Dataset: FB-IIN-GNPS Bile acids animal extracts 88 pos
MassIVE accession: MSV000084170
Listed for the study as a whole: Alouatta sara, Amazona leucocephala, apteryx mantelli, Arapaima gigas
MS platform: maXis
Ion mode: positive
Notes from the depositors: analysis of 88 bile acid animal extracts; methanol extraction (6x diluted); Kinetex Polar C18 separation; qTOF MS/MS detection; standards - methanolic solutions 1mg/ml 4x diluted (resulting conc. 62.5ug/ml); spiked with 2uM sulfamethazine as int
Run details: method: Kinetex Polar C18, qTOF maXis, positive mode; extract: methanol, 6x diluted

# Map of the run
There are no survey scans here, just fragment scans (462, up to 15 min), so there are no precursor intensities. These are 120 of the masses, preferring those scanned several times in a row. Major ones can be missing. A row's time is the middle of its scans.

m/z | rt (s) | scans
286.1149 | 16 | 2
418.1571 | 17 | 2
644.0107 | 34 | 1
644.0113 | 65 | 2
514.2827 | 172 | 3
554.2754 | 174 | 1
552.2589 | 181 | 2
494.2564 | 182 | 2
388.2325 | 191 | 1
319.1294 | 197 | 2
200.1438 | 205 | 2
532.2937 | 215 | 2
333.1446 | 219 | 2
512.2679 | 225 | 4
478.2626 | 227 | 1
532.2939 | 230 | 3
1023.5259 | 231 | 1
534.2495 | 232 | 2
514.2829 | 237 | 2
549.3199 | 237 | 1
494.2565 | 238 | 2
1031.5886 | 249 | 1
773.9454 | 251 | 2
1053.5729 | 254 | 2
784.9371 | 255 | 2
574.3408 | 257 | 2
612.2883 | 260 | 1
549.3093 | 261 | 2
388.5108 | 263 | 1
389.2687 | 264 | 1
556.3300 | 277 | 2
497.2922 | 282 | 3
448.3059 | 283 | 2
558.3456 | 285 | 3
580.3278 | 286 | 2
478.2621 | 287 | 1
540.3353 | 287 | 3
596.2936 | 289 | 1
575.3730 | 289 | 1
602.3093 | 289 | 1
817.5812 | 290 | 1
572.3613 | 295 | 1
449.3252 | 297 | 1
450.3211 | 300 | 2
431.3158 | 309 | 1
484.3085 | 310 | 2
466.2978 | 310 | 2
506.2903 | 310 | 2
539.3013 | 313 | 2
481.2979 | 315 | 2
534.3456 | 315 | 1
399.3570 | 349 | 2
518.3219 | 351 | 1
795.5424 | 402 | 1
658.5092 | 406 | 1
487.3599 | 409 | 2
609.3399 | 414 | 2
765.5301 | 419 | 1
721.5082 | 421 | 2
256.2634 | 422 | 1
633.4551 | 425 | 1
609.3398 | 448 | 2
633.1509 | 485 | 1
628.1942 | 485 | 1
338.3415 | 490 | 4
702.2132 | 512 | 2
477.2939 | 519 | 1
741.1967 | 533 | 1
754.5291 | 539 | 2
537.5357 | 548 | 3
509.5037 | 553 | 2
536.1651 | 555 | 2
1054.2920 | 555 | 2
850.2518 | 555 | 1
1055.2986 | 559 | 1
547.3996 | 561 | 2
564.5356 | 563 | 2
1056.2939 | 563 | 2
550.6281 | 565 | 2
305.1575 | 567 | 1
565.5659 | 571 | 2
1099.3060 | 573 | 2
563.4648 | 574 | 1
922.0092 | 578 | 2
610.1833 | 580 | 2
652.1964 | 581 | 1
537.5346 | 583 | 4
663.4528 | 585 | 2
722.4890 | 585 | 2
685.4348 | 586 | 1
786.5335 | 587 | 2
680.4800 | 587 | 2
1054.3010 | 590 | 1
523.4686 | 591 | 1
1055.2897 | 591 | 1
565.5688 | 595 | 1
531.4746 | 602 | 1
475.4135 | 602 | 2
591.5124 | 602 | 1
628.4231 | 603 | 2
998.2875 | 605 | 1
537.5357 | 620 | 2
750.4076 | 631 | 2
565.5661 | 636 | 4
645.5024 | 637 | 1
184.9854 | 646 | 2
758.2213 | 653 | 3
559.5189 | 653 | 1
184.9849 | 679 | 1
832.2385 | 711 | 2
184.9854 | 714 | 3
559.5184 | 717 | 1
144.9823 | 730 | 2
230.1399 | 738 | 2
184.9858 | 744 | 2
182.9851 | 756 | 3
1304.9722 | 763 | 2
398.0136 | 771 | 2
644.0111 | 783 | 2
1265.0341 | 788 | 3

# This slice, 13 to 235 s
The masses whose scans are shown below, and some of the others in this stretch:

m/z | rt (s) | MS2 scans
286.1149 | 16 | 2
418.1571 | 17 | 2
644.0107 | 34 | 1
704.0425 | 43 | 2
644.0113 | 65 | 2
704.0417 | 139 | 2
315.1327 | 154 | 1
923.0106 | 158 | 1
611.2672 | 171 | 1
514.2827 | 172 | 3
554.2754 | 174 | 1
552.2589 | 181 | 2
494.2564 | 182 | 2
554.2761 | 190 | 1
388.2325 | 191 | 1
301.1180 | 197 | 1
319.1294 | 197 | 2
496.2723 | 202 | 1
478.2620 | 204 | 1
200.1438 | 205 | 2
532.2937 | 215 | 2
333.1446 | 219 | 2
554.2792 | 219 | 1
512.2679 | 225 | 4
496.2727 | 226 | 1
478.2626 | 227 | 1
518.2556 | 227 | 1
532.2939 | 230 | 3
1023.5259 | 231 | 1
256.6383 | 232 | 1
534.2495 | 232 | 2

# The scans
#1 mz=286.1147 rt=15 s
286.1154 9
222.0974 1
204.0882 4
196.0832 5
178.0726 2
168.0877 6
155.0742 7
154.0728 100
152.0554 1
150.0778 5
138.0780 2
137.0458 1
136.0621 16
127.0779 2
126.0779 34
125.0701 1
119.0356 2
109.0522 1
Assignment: Ion C10H16N5O5+, likely [M+H]+ of C10H15N5O5; structure open.
Candidates for C10H15N5O5 [M+H]+, with the chance of each:
- Nc1ncnc(NC2OC(CO)C(O)C2O)c1NC=O 31%
- Nc1ncnc(N)c1NC(=O)C1OC(CO)C(O)C1O 6%
- Nc1ncnc2c1NC(O)N2C1OC(CO)C(O)C1O 6%
- none of these 57%
Peak formulas, by exact mass:
- 286.1154 C10H16N5O5+ (precursor)
- 196.0832 C7H10N5O2+ (C3H6O3 lost)
- 168.0877 C6H10N5O+
- 154.0728 C5H8N5O+
- 150.0778 C6H8N5+
- 136.0621 C5H6N5+

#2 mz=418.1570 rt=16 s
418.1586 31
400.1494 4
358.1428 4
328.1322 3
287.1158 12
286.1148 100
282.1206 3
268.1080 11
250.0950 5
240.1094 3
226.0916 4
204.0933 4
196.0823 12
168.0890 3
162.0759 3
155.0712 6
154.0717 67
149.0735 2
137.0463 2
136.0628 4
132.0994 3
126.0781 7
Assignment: Ion C15H24N5O9+, likely [M+H]+ of C15H23N5O9; structure open.
Peak formulas, by exact mass:
- 418.1586 C15H24N5O9+ (precursor)
- 286.1148 C10H16N5O5+
- 226.0916 C7H16NO7+
- 155.0712 C8H11O3+

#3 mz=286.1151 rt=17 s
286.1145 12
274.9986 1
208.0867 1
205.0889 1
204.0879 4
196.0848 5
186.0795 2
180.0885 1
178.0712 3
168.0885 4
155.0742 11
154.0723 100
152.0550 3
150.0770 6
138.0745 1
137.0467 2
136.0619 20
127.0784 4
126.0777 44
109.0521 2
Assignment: Ion C10H16N5O5+, likely [M+H]+ of C10H15N5O5; structure open. Class: Organooxygen compounds.
Candidates for C10H15N5O5 [M+H]+, with the chance of each:
- Nc1ncnc(NC2OC(CO)C(O)C2O)c1NC=O 31%
- Nc1ncnc(N)c1NC(=O)C1OC(CO)C(O)C1O 6%
- Nc1ncnc2c1NC(O)N2C1OC(CO)C(O)C1O 6%
- none of these 57%
Peak formulas, by exact mass:
- 286.1145 C10H16N5O5+ (precursor)
- 168.0885 C6H10N5O+
- 154.0723 C5H8N5O+
- 136.0619 C5H6N5+

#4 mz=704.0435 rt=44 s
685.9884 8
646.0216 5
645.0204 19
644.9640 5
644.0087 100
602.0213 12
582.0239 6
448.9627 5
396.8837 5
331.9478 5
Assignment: Ion C19H22ClF3N3O20+; neutral C19H21ClF3N3O20, RDBE 9; structure open.
Peak formulas, by exact mass:
- 645.0204 C18H19ClF3NO19+•
- 644.0087 C18H18ClF3NO19+ (CH4N2O lost)

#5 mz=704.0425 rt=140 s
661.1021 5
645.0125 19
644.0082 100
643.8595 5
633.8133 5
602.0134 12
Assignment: C19H22ClF3N3O20+ fits the precursor's mass; [M+H]+ of C19H21ClF3N3O20. Structure not assigned.

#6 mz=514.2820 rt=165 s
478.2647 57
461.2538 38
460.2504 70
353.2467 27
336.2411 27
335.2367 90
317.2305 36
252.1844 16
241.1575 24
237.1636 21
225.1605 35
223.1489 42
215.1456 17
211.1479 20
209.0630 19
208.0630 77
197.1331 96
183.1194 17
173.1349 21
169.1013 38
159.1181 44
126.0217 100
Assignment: The ion is C26H44NO7S+. Class: Steroids and steroid derivatives.
Candidates for C26H43NO7S [M+H]+, with the chance of each:
- 7-oxo-taurodeoxycholate, CC(CCC(=O)NCCS(=O)(=O)O)C1CCC2C3C(=O)CC4CC(O)CCC4(C)C3CC(O)C12C 19%
- CC(CCC(=O)NCCS(=O)(=O)O)C1CCC2C3C(=O)C(O)C4CC(O)CCC4(C)C3CCC12C (in silico) 3%
- none of these 78%
Peak formulas, by exact mass:
- 460.2504 C26H38NO4S+ (3 H2O lost)
- 353.2467 C24H33O2+
- 335.2367 C24H31O+
- 317.2305 C21H33S+
- 237.1636 C18H21+
- 223.1489 C17H19+
- 215.1456 C12H23OS+
- 211.1479 C16H19+
- 209.0630 C11H13O2S+
- 208.0630 C7H14NO4S+
- 197.1331 C15H17+
- 183.1194 C11H19S+
- 173.1349 C10H21S+
- 169.1013 C13H13+
- 126.0217 C2H8NO3S+

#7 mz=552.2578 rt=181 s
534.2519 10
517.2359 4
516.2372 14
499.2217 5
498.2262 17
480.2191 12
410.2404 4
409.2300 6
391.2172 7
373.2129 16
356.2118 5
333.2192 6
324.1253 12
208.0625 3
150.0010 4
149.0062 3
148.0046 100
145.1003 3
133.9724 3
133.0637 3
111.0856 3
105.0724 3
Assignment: Ion C26H43NNaO8S+, likely [M+Na]+ of C26H43NO8S; structure open.
Candidates for C26H43NO8S [M+Na]+, with the chance of each:
- CC(C=CC(=O)NCCS(=O)(=O)O)C1CCC2C3C(O)C(O)C4CC(O)CCC4(C)C3CC(O)C12C 17%
- none of these 83%
Peak formulas, by exact mass:
- 534.2519 C26H41NNaO7S+ (H2O lost)
- 148.0046 C2H7NNaO3S+

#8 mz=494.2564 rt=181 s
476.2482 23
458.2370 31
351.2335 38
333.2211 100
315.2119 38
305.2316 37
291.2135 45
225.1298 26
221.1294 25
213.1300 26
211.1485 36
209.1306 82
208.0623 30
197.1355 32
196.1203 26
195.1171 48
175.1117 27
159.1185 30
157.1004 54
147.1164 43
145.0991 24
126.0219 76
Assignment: The ion is C26H40NO6S+. Class: Steroids and steroid derivatives.
Peak formulas, by exact mass:
- 476.2482 C26H38NO5S+ (H2O lost)
- 458.2370 C26H36NO4S+ (2 H2O lost)
- 333.2211 C24H29O+
- 315.2119 C24H27+
- 305.2316 C16H33O5+
- 291.2135 C19H31S+
- 225.1298 C13H21OS+
- 213.1300 C12H21OS+
- 211.1485 C16H19+
- 197.1355 C12H21S+
- 195.1171 C15H15+
- 175.1117 C12H15O+
- 157.1004 C12H13+
- 147.1164 C11H15+
- 126.0219 C2H8NO3S+

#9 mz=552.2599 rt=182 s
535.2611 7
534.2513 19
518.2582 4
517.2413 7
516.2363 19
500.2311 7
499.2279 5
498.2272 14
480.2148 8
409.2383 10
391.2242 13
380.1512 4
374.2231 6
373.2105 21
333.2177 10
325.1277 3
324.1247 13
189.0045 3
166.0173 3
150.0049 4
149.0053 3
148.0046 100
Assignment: Ion C26H43NNaO8S+, likely [M+Na]+ of C26H43NO8S; structure open.
Candidates for C26H43NO8S [M+Na]+, with the chance of each:
- CC(C=CC(=O)NCCS(=O)(=O)O)C1CCC2C3C(O)C(O)C4CC(O)CCC4(C)C3CC(O)C12C 17%
- none of these 83%
Peak formulas, by exact mass:
- 534.2513 C26H41NNaO7S+ (H2O lost)
- 500.2311 C24H38NO8S+ (C2H5Na lost)
- 409.2383 C21H38NaO4S+
- 373.2105 C18H31NO7+•
- 324.1247 C14H23NNaO4S+
- 148.0046 C2H7NNaO3S+

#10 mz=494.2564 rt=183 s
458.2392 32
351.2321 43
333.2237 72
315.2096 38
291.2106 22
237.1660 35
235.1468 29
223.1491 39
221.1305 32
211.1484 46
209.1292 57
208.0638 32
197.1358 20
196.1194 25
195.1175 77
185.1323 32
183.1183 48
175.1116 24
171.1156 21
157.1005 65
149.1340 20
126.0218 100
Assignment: The ion is C26H40NO6S+. Class: Steroids and steroid derivatives.
Peak formulas, by exact mass:
- 351.2321 C24H31O2+
- 333.2237 C21H33OS+
- 315.2096 C24H27+
- 291.2106 C22H27+
- 223.1491 C17H19+
- 211.1484 C16H19+
- 208.0638 C7H14NO4S+
- 197.1358 C12H21S+
- 195.1175 C15H15+
- 185.1323 C14H17+
- 175.1116 C12H15O+
- 157.1005 C12H13+
- 126.0218 C2H8NO3S+

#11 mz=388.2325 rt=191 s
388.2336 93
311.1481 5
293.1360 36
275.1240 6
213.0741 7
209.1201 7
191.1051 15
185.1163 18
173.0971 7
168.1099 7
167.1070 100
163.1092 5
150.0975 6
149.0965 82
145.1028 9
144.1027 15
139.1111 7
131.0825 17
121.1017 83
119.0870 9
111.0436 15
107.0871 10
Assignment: By mass alone: 167.1070 C10H15O2+, 149.0965 C10H13O+, 121.1017 C9H13+. Formula: undetermined. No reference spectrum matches.

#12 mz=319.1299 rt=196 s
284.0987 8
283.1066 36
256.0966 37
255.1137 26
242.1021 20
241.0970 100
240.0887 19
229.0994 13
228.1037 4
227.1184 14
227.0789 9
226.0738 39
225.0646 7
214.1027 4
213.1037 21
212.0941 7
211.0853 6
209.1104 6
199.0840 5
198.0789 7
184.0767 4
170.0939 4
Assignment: Ion C16H19N2O5+, likely [M+H]+ of C16H18N2O5; structure open.
Candidates for C16H18N2O5 [M+H]+, with the chance of each:
- C=CC1=C(C)C(O)(C=C2NC(=O)C(CCC(=O)O)=C2C)NC1=O 9%
- C=CC1=C(C)C(=O)NC1(O)C=C1NC(=O)C(CCC(=O)O)=C1C 8%
- C=CC1=C(C)C(=O)NC1=CC1(O)NC(=O)C(CCC(=O)O)=C1C 5%
- none of these 78%
Peak formulas, by exact mass:
- 283.1066 C16H15N2O3+ (2 H2O lost)
- 256.0966 C15H14NO3+ (CH5NO2 lost)
- 255.1137 C15H15N2O2+ (CH2O2 + H2O lost)
- 241.0970 C14H13N2O2+ (C2H6O3 lost)
- 240.0887 C14H12N2O2+•
- 227.1184 C14H15N2O+ (C2H4O4 lost)
- 226.0738 C13H10N2O2+•

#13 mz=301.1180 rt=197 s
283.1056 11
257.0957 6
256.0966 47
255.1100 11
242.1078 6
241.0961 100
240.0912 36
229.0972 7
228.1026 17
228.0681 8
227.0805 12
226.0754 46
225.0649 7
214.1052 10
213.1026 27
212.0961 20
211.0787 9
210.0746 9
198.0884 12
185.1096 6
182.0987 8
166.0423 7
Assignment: Comes out with scan 12, and together they fit one molecule, C16H18N2O5, as [M+H]+ there and [M+H-H2O]+ here. So this ion is probably C16H17N2O4+.

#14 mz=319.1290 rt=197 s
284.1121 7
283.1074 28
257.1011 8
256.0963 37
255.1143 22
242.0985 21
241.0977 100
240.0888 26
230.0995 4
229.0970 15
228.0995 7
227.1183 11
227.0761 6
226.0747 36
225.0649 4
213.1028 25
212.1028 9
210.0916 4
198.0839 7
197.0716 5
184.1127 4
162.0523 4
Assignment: Ion C16H19N2O5+, likely [M+H]+ of C16H18N2O5; structure open.
Candidates for C16H18N2O5 [M+H]+, with the chance of each:
- C=CC1=C(C)C(O)(C=C2NC(=O)C(CCC(=O)O)=C2C)NC1=O 9%
- C=CC1=C(C)C(=O)NC1(O)C=C1NC(=O)C(CCC(=O)O)=C1C 8%
- C=CC1=C(C)C(=O)NC1=CC1(O)NC(=O)C(CCC(=O)O)=C1C 5%
- none of these 78%
Peak formulas, by exact mass:
- 283.1074 C16H15N2O3+ (2 H2O lost)
- 256.0963 C15H14NO3+ (CH5NO2 lost)
- 241.0977 C14H13N2O2+ (C2H6O3 lost)
- 240.0888 C14H12N2O2+•
- 229.0970 C13H13N2O2+ (C3H6O3 lost)
- 227.1183 C14H15N2O+ (C2H4O4 lost)
- 226.0747 C13H10N2O2+•
- 213.1028 C13H13N2O+
- 210.0916 C14H12NO+
- 197.0716 C12H9N2O+

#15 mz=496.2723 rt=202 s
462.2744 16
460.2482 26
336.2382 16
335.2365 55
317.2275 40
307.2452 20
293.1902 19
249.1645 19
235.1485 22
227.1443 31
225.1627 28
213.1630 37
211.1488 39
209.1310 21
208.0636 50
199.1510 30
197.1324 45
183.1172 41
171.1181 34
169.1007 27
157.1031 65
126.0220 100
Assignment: The ion is C26H42NO6S+. Class: Steroids and steroid derivatives.
Peak formulas, by exact mass:
- 335.2365 C24H31O+
- 317.2275 C24H29+
- 307.2452 C20H35S+
- 249.1645 C19H21+
- 235.1485 C18H19+
- 213.1630 C16H21+
- 211.1488 C16H19+
- 208.0636 C7H14NO4S+
- 199.1510 C12H23S+
- 197.1324 C15H17+
- 183.1172 C14H15+
- 169.1007 C13H13+
- 126.0220 C2H8NO3S+

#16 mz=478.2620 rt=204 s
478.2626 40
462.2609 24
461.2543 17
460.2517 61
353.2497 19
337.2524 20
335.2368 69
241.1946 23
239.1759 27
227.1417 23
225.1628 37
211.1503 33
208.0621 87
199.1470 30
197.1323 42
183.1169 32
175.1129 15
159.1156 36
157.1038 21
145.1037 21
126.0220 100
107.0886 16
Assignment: The ion is C26H40NO5S+. Class: Steroids and steroid derivatives.
Peak formulas, by exact mass:
- 478.2626 C26H40NO5S+ (precursor)
- 460.2517 C26H38NO4S+ (H2O lost)
- 353.2497 C21H37O2S+
- 337.2524 C24H33O+
- 335.2368 C24H31O+
- 241.1946 C18H25+
- 225.1628 C17H21+
- 197.1323 C15H17+
- 183.1169 C14H15+
- 157.1038 C9H17S+
- 145.1037 C8H17S+
- 126.0220 C2H8NO3S+

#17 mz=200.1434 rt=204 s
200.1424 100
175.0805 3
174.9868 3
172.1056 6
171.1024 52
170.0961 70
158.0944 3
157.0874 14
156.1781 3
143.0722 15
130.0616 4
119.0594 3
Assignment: Ion formula probably C14H18N+. The call may need more than this one scan.
Peak formulas, by exact mass:
- 200.1424 C14H18N+ (precursor)
- 170.0961 C12H12N+ (C2H6 lost)
- 143.0722 C10H9N+•

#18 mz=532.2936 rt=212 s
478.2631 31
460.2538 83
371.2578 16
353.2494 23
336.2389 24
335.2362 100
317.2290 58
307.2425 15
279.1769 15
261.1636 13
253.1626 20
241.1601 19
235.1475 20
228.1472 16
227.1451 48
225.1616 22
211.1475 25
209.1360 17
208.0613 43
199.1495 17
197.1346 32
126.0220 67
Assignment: Ion C26H46NO8S+, likely [M+H]+ of C26H45NO8S; structure open. Class: Steroids and steroid derivatives.
Candidates for C26H45NO8S [M+H]+, with the chance of each:
- CC(CCC(=O)NCCS(=O)(=O)O)C1CCC2(O)C3C(O)CC4CC(O)CC(O)C4(C)C3CCC12C 4%
- CC(CCC(=O)NCCS(=O)(=O)O)C1CCC2C3C(O)C(O)C4CC(O)CCC4(C)C3CC(O)C12C (in silico) 3%
- CC(CCC(=O)NCCS(=O)(=O)O)C1CCC2C3C(O)CC4CC(O)CC(O)C4(C)C3CC(O)C12C (in silico) 3%
- none of these 90%
Peak formulas, by exact mass:
- 478.2631 C26H40NO5S+ (3 H2O lost)
- 371.2578 C24H35O3+
- 335.2362 C24H31O+
- 317.2290 C21H33S+
- 307.2425 C23H31+
- 279.1769 C17H27OS+
- 261.1636 C20H21+
- 253.1626 C15H25OS+
- 235.1475 C18H19+
- 211.1475 C16H19+
- 209.1360 C13H21S+
- 208.0613 C10H10NO4+
- 126.0220 C2H8NO3S+

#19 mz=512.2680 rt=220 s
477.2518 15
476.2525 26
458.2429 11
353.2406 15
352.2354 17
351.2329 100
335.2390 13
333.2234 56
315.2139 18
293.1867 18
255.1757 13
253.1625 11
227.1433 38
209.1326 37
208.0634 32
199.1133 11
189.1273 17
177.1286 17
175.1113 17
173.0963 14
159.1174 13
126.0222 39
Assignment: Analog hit: (((3a,7a,14a)-3,7,14-trihydroxy-24-oxocholan-24-yl)amino)ethanesulfonic acid | CC(CCC(=O)NCCS(=O)(=O)O)C1CCC2(O)C3C(O)CC4CC(O)CCC4(C)C3CCC12C | [M+H-H2O]+ | delta +13.9793 | +O -H2. Ion formula C26H42NO7S+. The formula is firmer than the structure.
Peak formulas, by exact mass:
- 351.2329 C24H31O2+
- 333.2234 C21H33OS+
- 253.1625 C15H25OS+
- 227.1433 C16H19O+
- 209.1326 C16H17+
- 208.0634 C7H14NO4S+
- 189.1273 C13H17O+
- 175.1113 C12H15O+
- 173.0963 C12H13O+
- 159.1174 C12H15+
- 126.0222 C2H8NO3S+

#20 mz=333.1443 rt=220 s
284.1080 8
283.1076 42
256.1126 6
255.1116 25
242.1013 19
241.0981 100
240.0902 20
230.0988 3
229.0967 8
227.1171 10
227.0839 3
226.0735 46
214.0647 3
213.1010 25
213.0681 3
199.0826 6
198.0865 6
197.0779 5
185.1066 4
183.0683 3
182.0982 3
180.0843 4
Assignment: Ion C17H21N2O5+, likely [M+H]+ of C17H20N2O5; structure open.
Peak formulas, by exact mass:
- 283.1076 C16H15N2O3+
- 241.0981 C14H13N2O2+ (C3H8O3 lost)
- 240.0902 C14H12N2O2+•
- 229.0967 C13H13N2O2+
- 227.1171 C14H15N2O+
- 226.0735 C13H10N2O2+•

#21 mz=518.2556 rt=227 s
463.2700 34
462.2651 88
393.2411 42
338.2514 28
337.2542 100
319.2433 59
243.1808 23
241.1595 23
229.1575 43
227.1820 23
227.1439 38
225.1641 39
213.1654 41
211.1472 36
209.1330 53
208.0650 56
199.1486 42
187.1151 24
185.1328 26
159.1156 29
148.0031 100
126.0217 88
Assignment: The ion is C26H41NNaO6S+. This ion alone may not settle the call.
Peak formulas, by exact mass:
- 462.2651 C24H41NNaO4S+ (C2O2 lost)
- 393.2411 C24H34NaO3+
- 338.2514 C20H36NOS+
- 227.1820 C14H27S+
- 211.1472 C16H19+
- 199.1486 C15H19+
- 187.1151 C10H19OS+
- 185.1328 C14H17+
- 126.0217 C2H8NO3S+

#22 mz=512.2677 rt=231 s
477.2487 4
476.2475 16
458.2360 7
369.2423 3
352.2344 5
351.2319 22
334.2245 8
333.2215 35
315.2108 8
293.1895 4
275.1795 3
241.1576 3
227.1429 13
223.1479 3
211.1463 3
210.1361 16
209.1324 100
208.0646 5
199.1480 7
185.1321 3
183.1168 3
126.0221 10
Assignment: The ion is C26H42NO7S+. Class: Steroids and steroid derivatives.
Peak formulas, by exact mass:
- 476.2475 C26H38NO5S+ (2 H2O lost)
- 458.2360 C26H36NO4S+ (3 H2O lost)
- 351.2319 C24H31O2+
- 333.2215 C24H29O+
- 315.2108 C24H27+
- 227.1429 C16H19O+
- 209.1324 C16H17+
- 208.0646 C7H14NO4S+
- 199.1480 C15H19+
- 126.0221 C2H8NO3S+

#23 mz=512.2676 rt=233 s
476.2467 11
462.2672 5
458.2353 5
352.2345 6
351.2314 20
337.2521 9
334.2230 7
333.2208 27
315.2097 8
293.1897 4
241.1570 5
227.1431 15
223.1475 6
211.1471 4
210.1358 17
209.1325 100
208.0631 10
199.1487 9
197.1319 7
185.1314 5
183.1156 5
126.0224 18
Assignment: The ion is C26H42NO7S+.
Peak formulas, by exact mass:
- 476.2467 C26H38NO5S+ (2 H2O lost)
- 458.2353 C26H36NO4S+ (3 H2O lost)
- 351.2314 C24H31O2+
- 337.2521 C24H33O+
- 333.2208 C24H29O+
- 315.2097 C24H27+
- 227.1431 C16H19O+
- 223.1475 C17H19+
- 209.1325 C16H17+
- 208.0631 C7H14NO4S+
- 199.1487 C15H19+
- 197.1319 C15H17+
- 126.0224 C2H8NO3S+

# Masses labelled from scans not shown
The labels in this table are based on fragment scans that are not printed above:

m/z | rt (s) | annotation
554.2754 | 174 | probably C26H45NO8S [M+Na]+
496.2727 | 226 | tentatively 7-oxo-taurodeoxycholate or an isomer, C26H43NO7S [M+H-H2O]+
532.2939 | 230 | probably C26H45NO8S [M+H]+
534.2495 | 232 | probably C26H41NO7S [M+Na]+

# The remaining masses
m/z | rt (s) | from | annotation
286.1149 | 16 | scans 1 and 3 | probably C10H15N5O5 [M+H]+
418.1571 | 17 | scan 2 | probably C15H23N5O9 [M+H]+
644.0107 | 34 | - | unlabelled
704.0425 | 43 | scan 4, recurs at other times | C19H22ClF3N3O20+ (perhaps background, or a peak's tail)
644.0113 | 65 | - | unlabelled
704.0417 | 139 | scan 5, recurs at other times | probably C19H21ClF3N3O20 [M+H]+ (perhaps background, or a peak's tail)
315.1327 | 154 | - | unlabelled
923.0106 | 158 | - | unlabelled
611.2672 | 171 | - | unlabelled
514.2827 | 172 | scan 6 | C26H44NO7S+
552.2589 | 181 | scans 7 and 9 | probably C26H43NO8S [M+Na]+
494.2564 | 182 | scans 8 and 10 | C26H40NO6S+
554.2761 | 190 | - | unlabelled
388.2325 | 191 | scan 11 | unlabelled
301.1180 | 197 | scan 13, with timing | probably [M+H-H2O]+ of the molecule that gives 319.1294 (C16H18N2O5)
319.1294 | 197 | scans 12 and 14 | probably C16H18N2O5 [M+H]+
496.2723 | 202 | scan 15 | C26H42NO6S+
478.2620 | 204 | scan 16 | C26H40NO5S+
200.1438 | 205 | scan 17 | tentatively C14H18N+
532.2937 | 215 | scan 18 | probably C26H45NO8S [M+H]+
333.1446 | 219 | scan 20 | probably C17H20N2O5 [M+H]+
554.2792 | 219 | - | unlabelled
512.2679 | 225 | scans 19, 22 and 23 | C26H42NO7S+
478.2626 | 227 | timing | probably [M+H-2H2O]+ of the molecule that gives 496.2727 (tentatively 7-oxo-taurodeoxycholate or an isomer)
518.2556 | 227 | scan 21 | probably C26H41NNaO6S+
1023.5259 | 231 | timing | probably [2M+H]+ of the molecule that gives 534.2495 (C26H41NO7S)
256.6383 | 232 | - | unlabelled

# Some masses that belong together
- At 197 s, 2 masses probably come from one molecule, C16H18N2O5: 319.1294 [M+H]+ and 301.1180 [M+H-H2O]+.
- At 226 s, 2 masses probably come from one molecule, tentatively 7-oxo-taurodeoxycholate or an isomer (C26H43NO7S): 496.2727 [M+H-H2O]+ and 478.2626 [M+H-2H2O]+.
- At 232 s, 2 masses probably come from one molecule, C26H41NO7S: 534.2495 [M+Na]+ and 1023.5259 [2M+H]+.